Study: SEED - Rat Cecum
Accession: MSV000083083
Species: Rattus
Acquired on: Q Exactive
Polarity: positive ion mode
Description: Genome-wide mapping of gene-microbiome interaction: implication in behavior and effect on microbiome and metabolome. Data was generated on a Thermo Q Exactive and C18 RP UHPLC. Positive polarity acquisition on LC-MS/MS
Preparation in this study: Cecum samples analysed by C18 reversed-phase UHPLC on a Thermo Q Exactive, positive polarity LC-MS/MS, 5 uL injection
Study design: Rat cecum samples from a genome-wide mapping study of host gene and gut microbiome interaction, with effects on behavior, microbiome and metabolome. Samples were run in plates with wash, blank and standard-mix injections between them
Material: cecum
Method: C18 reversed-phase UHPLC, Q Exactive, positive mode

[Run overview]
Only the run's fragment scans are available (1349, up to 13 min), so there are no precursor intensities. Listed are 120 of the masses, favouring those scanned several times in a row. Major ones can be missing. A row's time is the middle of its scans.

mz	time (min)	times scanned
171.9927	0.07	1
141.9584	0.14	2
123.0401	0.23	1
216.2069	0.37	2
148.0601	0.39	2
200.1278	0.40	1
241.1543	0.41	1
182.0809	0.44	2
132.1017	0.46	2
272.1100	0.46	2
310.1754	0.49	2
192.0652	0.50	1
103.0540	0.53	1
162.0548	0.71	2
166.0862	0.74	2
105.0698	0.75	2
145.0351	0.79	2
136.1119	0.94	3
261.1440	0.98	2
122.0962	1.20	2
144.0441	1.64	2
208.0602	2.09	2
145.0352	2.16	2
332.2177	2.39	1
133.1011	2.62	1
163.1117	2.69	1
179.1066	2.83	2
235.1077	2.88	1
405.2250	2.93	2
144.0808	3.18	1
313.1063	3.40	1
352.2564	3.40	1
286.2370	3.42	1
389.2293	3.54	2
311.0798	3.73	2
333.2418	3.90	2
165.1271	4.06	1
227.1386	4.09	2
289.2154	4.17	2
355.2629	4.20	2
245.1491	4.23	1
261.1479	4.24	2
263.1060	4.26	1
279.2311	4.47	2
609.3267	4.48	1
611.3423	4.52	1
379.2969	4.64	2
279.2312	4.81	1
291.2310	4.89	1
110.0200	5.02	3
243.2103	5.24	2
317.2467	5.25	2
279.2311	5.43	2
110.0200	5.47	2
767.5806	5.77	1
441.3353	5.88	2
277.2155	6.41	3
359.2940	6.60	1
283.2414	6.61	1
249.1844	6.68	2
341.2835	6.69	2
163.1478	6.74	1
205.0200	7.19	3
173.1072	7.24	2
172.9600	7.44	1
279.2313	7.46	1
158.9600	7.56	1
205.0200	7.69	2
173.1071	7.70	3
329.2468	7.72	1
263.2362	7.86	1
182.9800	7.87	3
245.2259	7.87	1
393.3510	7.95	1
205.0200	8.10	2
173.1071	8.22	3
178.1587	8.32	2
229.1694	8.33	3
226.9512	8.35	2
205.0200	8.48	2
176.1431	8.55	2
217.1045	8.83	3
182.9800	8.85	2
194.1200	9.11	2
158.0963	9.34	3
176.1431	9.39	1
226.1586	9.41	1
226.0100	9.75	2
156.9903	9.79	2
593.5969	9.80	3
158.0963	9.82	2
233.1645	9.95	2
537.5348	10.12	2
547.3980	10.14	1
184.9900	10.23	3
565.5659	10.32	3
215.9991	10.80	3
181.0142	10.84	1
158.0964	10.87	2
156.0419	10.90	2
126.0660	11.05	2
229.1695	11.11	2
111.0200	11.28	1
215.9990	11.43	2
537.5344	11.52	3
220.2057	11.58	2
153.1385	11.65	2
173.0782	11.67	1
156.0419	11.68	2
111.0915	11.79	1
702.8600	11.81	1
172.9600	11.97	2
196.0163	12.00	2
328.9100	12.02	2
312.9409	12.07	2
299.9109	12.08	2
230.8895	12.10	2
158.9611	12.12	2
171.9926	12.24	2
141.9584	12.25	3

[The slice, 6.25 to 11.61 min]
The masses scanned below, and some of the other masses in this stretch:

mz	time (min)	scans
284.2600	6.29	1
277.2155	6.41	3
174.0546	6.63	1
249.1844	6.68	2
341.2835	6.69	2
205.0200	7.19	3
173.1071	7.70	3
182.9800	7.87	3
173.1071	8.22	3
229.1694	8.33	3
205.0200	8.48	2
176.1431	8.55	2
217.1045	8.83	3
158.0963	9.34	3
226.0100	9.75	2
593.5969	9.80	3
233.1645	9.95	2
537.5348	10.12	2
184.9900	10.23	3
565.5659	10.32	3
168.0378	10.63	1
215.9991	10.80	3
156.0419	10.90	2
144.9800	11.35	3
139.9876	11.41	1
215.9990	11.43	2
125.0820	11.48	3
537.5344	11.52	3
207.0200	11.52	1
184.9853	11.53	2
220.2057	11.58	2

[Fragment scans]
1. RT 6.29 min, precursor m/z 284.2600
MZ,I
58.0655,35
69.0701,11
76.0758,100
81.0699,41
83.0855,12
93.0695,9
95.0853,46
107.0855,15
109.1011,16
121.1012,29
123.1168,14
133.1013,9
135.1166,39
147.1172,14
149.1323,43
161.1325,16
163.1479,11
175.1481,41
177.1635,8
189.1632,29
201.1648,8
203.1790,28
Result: Small ions: 109.1011 C8H13+, 95.0853 C7H11+, 81.0699 C6H9+, 76.0758 C3H10NO+, 58.0655 C3H8N+. No formula scored well. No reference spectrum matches.

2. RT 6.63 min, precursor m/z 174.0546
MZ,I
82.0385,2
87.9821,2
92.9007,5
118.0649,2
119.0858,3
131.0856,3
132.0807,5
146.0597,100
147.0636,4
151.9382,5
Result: Mass differences fit CO to 146.0597. Best ion formula, uncertain: C10H8NO2+. This spectrum alone may not be enough to confirm it.
Possible structures (probability):
- 0.13 (2-oxo-2,3-dihydro-1H-indol-3-yl)acetic acid, O=C(O)CC1C(O)=Nc2ccccc21 as [M+H-H2O]+
- 0.06 N-Phenylmaleimide, O=C1C=CC(=O)N1c1ccccc1 as [M+H]+
- 0.03 2-quinolinecarboxylic acid, O=C(O)c1ccc2ccccc2n1 as [M+H]+
- 0.78 none of these

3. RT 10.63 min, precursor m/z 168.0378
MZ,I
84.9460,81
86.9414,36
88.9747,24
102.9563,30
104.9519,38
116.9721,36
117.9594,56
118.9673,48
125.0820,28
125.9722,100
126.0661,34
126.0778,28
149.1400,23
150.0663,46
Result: No formula scored well. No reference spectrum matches.

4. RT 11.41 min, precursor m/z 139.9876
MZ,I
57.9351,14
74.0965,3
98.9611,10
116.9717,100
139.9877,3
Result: Likely inorganic or metal-containing ion.

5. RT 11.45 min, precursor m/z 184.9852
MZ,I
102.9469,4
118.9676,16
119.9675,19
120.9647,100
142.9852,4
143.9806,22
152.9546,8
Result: Likely inorganic or metal-containing ion.

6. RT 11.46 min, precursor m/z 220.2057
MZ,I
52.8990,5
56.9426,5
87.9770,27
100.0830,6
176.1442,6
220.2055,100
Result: Best ion formula, uncertain: C15H26N+. A better scan would help confirm this.

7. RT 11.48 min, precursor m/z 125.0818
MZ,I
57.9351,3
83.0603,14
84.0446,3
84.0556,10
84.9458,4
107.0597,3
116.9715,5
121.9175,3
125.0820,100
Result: Best ion formula, uncertain: C5H9N4+.

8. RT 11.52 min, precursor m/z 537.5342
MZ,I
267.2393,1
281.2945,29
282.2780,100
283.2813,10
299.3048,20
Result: Assigned ions: 299.3048 C18H39N2O+, 282.2780 C18H36NO+, 281.2945 C18H37N2+. [M+H]+ of C34H68N2O2; a weak lead is N-[2-(hexadecanoylamino)ethyl]hexadecanamide, CCCCCCCCCCCCCCCC(=O)NCCNC(=O)CCCCCCCCCCCCCCC or something close to it. Class: Fatty Acyls.

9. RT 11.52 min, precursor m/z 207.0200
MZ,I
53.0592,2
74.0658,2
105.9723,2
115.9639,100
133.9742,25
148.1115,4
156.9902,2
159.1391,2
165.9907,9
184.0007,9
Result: Likely inorganic or metal-containing ion. A better scan would help confirm this.

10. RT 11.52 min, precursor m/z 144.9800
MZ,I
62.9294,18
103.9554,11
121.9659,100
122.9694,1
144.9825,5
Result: Likely inorganic or metal-containing ion. A better scan would help confirm this.

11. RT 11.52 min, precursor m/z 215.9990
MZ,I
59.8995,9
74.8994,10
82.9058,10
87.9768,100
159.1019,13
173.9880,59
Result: Mass differences fit C2H2O to 173.9880. No formula scored well. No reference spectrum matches.

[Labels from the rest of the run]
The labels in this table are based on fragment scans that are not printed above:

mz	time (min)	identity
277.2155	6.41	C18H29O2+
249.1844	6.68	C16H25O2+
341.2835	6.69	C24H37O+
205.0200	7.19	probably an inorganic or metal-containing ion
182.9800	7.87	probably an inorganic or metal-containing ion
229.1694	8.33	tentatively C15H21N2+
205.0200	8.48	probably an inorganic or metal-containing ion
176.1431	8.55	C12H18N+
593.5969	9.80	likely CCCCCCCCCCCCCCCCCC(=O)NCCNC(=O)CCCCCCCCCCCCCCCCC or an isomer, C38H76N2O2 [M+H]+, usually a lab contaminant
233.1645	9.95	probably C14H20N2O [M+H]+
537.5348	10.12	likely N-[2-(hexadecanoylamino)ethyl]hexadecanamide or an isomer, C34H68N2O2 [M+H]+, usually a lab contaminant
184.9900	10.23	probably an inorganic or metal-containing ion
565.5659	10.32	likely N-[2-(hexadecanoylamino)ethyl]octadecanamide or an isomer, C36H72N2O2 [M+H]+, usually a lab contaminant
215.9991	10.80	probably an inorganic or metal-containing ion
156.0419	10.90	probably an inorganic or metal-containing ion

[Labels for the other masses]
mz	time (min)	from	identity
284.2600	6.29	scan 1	unassigned
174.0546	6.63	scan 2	tentatively C10H8NO2+
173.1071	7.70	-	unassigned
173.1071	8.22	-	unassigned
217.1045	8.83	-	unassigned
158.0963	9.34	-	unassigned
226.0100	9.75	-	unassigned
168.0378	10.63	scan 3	unassigned
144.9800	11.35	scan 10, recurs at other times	probably an inorganic or metal-containing ion (perhaps background, or a peak's tail)
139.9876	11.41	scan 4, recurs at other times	probably an inorganic or metal-containing ion (perhaps background, or a peak's tail)
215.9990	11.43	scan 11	unassigned
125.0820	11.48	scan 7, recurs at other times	tentatively C5H9N4+ (perhaps background, or a peak's tail)
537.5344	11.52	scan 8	tentatively N-[2-(hexadecanoylamino)ethyl]hexadecanamide or an isomer, C34H68N2O2 [M+H]+, usually a lab contaminant
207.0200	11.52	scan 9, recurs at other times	probably an inorganic or metal-containing ion (perhaps background, or a peak's tail)
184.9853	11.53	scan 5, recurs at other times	probably an inorganic or metal-containing ion (perhaps background, or a peak's tail)
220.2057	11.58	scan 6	tentatively C15H26N+